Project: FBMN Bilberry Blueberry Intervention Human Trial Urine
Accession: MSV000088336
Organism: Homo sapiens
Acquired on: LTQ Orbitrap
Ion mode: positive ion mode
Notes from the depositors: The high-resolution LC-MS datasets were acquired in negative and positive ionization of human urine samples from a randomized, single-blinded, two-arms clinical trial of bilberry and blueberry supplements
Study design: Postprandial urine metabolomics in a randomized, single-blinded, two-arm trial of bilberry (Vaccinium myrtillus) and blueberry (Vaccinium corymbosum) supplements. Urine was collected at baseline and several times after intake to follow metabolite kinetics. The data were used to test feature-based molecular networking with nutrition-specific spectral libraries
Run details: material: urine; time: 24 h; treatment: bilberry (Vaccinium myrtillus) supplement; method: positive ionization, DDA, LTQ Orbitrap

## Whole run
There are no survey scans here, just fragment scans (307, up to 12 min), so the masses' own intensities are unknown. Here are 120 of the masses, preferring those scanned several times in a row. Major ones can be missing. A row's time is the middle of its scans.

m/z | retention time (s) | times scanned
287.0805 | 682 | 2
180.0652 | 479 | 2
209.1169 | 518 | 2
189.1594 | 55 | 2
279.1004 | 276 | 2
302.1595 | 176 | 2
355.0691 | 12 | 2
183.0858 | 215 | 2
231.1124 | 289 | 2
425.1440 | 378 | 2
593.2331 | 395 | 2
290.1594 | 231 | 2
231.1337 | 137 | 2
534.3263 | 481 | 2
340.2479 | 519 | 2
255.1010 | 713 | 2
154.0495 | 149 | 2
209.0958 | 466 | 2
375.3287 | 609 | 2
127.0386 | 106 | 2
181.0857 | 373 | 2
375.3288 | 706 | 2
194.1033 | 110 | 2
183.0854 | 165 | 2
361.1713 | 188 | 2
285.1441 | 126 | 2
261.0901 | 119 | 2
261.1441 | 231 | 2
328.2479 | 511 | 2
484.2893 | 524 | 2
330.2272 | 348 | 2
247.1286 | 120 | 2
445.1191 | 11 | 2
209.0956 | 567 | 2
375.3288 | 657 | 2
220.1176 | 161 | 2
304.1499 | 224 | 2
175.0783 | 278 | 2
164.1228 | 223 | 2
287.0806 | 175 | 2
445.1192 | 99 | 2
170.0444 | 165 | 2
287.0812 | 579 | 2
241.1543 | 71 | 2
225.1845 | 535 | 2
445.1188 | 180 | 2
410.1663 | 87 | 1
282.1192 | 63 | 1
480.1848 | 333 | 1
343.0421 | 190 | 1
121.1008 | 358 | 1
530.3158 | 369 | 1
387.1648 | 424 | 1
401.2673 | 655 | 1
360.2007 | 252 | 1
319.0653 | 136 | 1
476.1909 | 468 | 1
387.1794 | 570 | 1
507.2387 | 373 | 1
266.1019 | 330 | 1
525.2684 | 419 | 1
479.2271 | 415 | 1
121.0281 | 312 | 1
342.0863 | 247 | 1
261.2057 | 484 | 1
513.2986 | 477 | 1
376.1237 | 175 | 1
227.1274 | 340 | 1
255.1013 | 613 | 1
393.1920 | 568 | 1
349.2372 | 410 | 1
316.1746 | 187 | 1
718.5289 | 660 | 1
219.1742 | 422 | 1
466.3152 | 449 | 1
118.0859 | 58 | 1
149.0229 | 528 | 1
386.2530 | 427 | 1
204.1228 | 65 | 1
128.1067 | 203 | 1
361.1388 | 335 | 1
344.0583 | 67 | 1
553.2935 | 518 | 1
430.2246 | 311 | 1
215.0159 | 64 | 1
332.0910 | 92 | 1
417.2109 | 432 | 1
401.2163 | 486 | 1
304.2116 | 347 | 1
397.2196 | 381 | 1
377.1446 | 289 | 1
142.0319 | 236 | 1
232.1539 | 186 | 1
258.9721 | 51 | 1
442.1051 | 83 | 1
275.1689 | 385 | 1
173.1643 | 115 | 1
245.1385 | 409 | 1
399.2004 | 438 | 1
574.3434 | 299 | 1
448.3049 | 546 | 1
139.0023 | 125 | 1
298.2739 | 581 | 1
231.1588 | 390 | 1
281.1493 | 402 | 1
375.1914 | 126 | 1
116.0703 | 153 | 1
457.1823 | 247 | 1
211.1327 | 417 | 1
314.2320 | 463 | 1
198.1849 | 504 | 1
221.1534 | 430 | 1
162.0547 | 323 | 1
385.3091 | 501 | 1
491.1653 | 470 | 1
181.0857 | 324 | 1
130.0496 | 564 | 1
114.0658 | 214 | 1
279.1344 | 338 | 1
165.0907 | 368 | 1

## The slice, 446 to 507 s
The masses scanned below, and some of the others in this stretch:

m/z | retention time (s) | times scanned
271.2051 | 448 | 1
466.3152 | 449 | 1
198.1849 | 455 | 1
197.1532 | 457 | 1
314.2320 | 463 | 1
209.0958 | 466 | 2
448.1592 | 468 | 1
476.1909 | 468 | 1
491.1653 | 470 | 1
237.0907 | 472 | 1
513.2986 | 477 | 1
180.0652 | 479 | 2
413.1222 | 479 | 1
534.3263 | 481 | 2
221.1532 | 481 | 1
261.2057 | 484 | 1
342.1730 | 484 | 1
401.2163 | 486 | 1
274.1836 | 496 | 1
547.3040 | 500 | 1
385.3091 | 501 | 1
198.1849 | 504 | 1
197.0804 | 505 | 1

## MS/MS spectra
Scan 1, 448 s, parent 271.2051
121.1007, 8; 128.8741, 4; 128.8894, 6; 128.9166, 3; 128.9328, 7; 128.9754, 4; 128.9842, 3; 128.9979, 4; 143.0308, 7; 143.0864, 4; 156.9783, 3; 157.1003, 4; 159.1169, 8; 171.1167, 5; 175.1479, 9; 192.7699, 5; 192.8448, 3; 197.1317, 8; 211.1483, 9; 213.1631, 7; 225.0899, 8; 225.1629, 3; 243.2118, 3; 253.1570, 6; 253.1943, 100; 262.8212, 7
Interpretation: Ion formula C19H27O+; adduct and structure open. Confidence 1.00.
Possible structures (probability):
  Dehydroepiandrosterone, CC12CCC3C(CC=C4CC(O)CCC43C)C1CCC2=O as [M+H-H2O]+: 0.06
  Androsta-3,5-dien-17-one, CC12CCC3C(CC=C4C=CCCC43C)C1CCC2=O as [M+H]+: 0.04
  something else: 0.90
Peak assignments:
  m/z 121.1007 C9H13+
  m/z 157.1003 C12H13+
  m/z 159.1169 C12H15+
  m/z 171.1167 C13H15+
  m/z 175.1479 C13H19+
  m/z 197.1317 C15H17+
  m/z 211.1483 C16H19+
  m/z 213.1631 C16H21+
  m/z 253.1943 C19H25+

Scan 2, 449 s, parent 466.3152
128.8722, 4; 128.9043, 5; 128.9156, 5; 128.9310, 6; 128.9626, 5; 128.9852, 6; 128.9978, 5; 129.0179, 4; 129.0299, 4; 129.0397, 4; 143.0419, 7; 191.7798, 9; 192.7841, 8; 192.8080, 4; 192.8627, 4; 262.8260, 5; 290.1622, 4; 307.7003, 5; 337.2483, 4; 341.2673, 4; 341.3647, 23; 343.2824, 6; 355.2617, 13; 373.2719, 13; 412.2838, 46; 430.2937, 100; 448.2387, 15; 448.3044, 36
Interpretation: Likely formula C26H43NO6 ([M+H]+, ion C26H44NO6+). Confidence 0.80. Class: Steroids and steroid derivatives.
Peak assignments:
  m/z 129.0179 C5H5O4+
  m/z 341.2673 C20H37O4+
  m/z 343.2824 C20H39O4+
  m/z 355.2617 C24H35O2+
  m/z 373.2719 C24H37O3+
  m/z 412.2838 C26H38NO3+
  m/z 430.2937 C26H40NO4+
  m/z 448.3044 C26H42NO5+

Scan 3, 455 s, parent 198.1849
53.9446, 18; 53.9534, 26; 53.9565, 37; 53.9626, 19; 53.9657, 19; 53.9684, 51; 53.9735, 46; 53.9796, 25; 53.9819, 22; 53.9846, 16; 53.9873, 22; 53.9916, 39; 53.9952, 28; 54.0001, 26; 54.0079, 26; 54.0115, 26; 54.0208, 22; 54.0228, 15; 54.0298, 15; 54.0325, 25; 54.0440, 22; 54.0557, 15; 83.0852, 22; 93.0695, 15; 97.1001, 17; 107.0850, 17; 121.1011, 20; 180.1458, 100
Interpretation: Tentative composition C12H24NO+. Much of the strong signal is not assigned to this ion.

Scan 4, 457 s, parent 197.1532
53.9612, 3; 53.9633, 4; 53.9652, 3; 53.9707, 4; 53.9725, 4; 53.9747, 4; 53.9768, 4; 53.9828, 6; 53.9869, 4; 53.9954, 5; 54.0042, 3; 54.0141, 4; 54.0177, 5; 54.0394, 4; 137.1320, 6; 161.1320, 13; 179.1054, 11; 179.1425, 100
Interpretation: Likely formula C12H20O2 ([M+H]+, ion C12H21O2+). Confidence 0.82.
Peak assignments:
  m/z 137.1320 C10H17+
  m/z 161.1320 C12H17+
  m/z 179.1425 C12H19O+

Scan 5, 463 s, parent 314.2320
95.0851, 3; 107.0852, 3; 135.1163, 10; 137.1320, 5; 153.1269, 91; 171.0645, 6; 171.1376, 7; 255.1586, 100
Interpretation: Ion formula C17H32NO4+; adduct and structure open. Confidence 1.00. Class: Fatty Acyls.
Peak assignments:
  m/z 135.1163 C10H15+
  m/z 137.1320 C10H17+
  m/z 153.1269 C10H17O+
  m/z 171.0645 C8H11O4+
  m/z 171.1376 C10H19O2+
  m/z 255.1586 C14H23O4+

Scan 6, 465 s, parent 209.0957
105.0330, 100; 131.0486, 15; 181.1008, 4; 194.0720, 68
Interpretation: Ion formula C15H13O+; adduct and structure open. Confidence 1.00.
Possible structures for C15H12O [M+H]+ (probability):
  Chalcone, O=C(C=Cc1ccccc1)c1ccccc1: 0.10
  something else: 0.90
Peak assignments:
  m/z 105.0330 C7H5O+
  m/z 131.0486 C9H7O+
  m/z 181.1008 C14H13+
  m/z 194.0720 C14H10O+•

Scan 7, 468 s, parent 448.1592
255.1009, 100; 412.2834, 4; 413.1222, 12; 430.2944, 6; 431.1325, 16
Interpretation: Likely formula C22H22O9 ([M+NH4]+, ion C22H26NO9+). Confidence 0.92.
Possible structures for C22H22O9 [M+NH4]+ (probability):
  Ketoprofen glucuronide, CC(C(=O)OC1OC(C(=O)O)C(O)C(O)C1O)c1cccc(C(=O)c2ccccc2)c1: 0.46
  COc1ccc(C(=O)C=Cc2ccc(OC3OC(C(=O)O)C(O)C(O)C3O)cc2)cc1: 0.05
  COc1ccc(C(=O)C=Cc2cccc(OC3OC(C(=O)O)C(O)C(O)C3O)c2)cc1: 0.05
  something else: 0.44
Peak assignments:
  m/z 255.1009 C16H15O3+
  m/z 413.1222 C22H21O8+
  m/z 431.1325 C22H23O9+

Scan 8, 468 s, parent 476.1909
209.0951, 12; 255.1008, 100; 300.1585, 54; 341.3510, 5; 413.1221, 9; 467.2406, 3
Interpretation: Tentative composition C24H30NO9+. Confidence 0.77.
Peak assignments:
  m/z 209.0951 C15H13O+
  m/z 255.1008 C16H15O3+
  m/z 300.1585 C18H22NO3+
  m/z 413.1221 C22H21O8+

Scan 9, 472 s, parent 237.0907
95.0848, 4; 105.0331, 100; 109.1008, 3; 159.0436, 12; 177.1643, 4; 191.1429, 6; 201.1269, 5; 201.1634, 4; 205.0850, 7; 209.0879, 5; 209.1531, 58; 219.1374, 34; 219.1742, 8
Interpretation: Tentative composition C16H13O2+. Confidence 0.85.
Peak assignments:
  m/z 105.0331 C7H5O+
  m/z 159.0436 C10H7O2+

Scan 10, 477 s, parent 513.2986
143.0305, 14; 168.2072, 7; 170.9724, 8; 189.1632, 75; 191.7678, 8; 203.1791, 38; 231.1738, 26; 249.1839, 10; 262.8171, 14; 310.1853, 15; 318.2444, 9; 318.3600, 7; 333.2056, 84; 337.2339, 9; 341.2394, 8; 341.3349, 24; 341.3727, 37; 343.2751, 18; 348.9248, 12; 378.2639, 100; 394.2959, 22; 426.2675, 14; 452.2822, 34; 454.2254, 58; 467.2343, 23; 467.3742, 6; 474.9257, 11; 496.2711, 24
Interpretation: Tentative composition C26H45N2O6S+. Confidence 0.63.
Peak assignments:
  m/z 189.1632 C14H21+
  m/z 203.1791 C15H23+
  m/z 231.1738 C16H23O+
  m/z 249.1839 C16H25O2+
  m/z 318.2444 C17H36NO2S+
  m/z 333.2056 C20H29O4+
  m/z 378.2639 C22H36NO4+
  m/z 426.2675 C23H40NO4S+
  m/z 452.2822 C25H42NO4S+
  m/z 454.2254 C23H36NO6S+
  m/z 467.2343 C24H37NO6S+•
  m/z 496.2711 C26H42NO6S+

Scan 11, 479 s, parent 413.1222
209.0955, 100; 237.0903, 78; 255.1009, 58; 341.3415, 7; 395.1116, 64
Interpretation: Ion formula C22H21O8+; adduct and structure open. Confidence 0.96. Class: Benzene and substituted derivatives.
Peak assignments:
  m/z 209.0955 C15H13O+
  m/z 237.0903 C16H13O2+
  m/z 255.1009 C16H15O3+
  m/z 395.1116 C22H19O7+

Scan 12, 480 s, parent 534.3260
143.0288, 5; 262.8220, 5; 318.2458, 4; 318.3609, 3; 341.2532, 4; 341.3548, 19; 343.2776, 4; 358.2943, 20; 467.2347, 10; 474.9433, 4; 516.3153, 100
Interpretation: Tentative composition C26H48NO10+. A better scan would help confirm this. Confidence 0.71.
Peak assignments:
  m/z 358.2943 C20H40NO4+
  m/z 516.3153 C26H46NO9+

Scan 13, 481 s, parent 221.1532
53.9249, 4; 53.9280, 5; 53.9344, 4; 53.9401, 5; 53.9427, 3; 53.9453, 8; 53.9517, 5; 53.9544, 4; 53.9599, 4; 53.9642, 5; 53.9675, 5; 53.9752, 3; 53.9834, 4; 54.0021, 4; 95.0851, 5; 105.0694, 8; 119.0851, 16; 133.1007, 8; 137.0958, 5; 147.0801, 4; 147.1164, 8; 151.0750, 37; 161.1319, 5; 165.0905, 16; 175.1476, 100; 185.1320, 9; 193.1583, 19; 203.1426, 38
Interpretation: Ion formula C14H21O2+; adduct and structure open. Confidence 0.99.
Peak assignments:
  m/z 95.0851 C7H11+
  m/z 105.0694 C8H9+
  m/z 119.0851 C9H11+
  m/z 133.1007 C10H13+
  m/z 137.0958 C9H13O+
  m/z 147.0801 C10H11O+
  m/z 147.1164 C11H15+
  m/z 151.0750 C9H11O2+
  m/z 161.1319 C12H17+
  m/z 165.0905 C10H13O2+
  m/z 175.1476 C13H19+
  m/z 185.1320 C14H17+
  m/z 193.1583 C13H21O+
  m/z 203.1426 C14H19O+

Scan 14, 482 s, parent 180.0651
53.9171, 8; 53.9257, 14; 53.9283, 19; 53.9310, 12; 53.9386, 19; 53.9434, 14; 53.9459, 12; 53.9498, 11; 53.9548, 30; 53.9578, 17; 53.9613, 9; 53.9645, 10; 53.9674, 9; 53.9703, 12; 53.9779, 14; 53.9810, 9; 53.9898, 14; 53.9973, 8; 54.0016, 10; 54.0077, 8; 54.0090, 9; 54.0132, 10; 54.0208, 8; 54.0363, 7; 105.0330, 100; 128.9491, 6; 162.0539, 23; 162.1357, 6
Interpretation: Tentatively Hippuric acid, O=C(O)CNC(=O)c1ccccc1 or a related isomer (C9H9NO3, [M+H]+). Much of the strong signal is not assigned to this ion.

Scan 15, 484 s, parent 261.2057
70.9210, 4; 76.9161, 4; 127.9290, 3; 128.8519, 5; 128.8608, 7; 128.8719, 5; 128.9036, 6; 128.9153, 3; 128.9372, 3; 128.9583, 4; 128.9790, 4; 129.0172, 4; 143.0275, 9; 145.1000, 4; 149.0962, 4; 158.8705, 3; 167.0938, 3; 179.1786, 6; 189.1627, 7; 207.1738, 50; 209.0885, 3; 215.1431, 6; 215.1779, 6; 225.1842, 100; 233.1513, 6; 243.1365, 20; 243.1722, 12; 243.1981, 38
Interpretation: Likely formula C14H28O4 ([M+H]+, ion C14H29O4+). Confidence 0.76.
Peak assignments:
  m/z 145.1000 C11H13+
  m/z 179.1786 C13H23+
  m/z 189.1627 C14H21+
  m/z 207.1738 C14H23O+
  m/z 225.1842 C14H25O2+

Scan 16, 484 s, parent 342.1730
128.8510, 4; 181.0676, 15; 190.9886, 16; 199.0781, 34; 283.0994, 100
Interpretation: Precursor loses C3H9N to 283.0994. Ranked ion formulas (unconfirmed): C17H28NO4S+ 0.49. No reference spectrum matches.

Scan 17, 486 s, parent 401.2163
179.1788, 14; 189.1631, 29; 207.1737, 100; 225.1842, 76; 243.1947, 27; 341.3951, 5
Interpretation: Tentative composition C20H33O8+. Confidence 0.69.
Peak assignments:
  m/z 179.1788 C13H23+
  m/z 189.1631 C14H21+
  m/z 207.1737 C14H23O+
  m/z 225.1842 C14H25O2+
  m/z 243.1947 C14H27O3+

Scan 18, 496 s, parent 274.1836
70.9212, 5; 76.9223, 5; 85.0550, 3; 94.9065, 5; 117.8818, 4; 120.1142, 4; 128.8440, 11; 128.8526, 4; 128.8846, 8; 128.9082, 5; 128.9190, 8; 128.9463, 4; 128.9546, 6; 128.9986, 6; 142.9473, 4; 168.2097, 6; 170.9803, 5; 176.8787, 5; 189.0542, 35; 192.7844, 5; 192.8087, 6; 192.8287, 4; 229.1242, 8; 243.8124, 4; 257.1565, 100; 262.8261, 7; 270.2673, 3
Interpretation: Tentative composition C14H28NO2S+. Confidence 0.59.
Peak assignments:
  m/z 229.1242 C12H21O2S+
  m/z 257.1565 C14H25O2S+

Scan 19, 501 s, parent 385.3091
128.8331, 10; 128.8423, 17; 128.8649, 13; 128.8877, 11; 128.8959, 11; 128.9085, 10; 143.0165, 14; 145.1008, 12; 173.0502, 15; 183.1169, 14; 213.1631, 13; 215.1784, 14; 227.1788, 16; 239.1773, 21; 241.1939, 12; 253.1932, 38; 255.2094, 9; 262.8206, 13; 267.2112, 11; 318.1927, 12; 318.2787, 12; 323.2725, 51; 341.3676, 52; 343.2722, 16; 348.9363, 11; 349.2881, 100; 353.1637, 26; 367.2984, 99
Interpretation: Tentative composition C26H41O2+. Confidence 0.80.
Peak assignments:
  m/z 145.1008 C11H13+
  m/z 183.1169 C14H15+
  m/z 213.1631 C16H21+
  m/z 215.1784 C16H23+
  m/z 227.1788 C17H23+
  m/z 241.1939 C18H25+
  m/z 255.2094 C19H27+
  m/z 323.2725 C24H35+
  m/z 349.2881 C26H37+
  m/z 367.2984 C26H39O+

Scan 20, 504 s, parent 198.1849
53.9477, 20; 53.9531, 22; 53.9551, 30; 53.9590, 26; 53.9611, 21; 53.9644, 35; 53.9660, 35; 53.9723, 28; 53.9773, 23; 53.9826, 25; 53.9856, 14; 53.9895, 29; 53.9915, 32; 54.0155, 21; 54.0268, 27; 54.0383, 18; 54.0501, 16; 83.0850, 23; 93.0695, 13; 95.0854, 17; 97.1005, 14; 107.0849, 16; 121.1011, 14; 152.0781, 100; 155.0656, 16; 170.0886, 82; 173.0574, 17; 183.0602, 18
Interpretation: Tentative composition C12H24NO+. Much of the strong signal is not assigned to this ion.

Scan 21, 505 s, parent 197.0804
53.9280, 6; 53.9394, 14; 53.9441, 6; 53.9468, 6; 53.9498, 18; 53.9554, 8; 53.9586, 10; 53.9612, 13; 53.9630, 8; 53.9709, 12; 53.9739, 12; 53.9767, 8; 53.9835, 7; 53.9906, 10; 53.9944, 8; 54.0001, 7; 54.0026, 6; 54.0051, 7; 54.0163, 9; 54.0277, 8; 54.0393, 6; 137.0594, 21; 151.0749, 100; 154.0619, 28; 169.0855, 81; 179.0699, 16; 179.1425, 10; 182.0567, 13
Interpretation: Tentatively Cantharidin, CC12C(=O)OC(=O)C1(C)C1CCC2O1 (C10H12O4, [M+H]+). Confidence 0.56.
Possible structures for C10H12O4 [M+H]+ (probability):
  Cantharidin, CC12C(=O)OC(=O)C1(C)C1CCC2O1: 0.56
  something else: 0.44
Peak assignments:
  m/z 137.0594 C8H9O2+
  m/z 151.0749 C9H11O2+
  m/z 154.0619 C8H10O3+•
  m/z 169.0855 C9H13O3+
  m/z 179.0699 C10H11O3+
  m/z 182.0567 C9H10O4+•

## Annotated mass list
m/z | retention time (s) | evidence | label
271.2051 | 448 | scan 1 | C19H27O+
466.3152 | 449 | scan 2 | probably C26H43NO6 [M+H]+
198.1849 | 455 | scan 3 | tentatively C12H24NO+ (the spectrum may be mixed)
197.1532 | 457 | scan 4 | probably C12H20O2 [M+H]+
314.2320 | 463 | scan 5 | C17H32NO4+
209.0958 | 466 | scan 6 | C15H13O+
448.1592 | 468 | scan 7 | probably C22H22O9 [M+NH4]+
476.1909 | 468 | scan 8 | tentatively C24H30NO9+
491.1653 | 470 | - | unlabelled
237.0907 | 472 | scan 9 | tentatively C16H13O2+
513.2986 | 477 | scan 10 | tentatively C26H45N2O6S+
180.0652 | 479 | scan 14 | tentatively Hippuric acid or an isomer, C9H9NO3 [M+H]+ (the spectrum may be mixed)
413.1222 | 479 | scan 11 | C22H21O8+
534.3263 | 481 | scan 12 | tentatively C26H48NO10+
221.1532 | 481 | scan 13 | C14H21O2+
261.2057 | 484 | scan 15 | probably C14H28O4 [M+H]+
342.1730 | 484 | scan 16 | unlabelled
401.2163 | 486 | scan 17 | tentatively C20H33O8+
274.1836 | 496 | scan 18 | tentatively C14H28NO2S+
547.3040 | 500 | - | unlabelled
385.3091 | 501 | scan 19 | tentatively C26H41O2+
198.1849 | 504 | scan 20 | tentatively C12H24NO+ (the spectrum may be mixed)
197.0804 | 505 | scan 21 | tentatively Cantharidin, C10H12O4 [M+H]+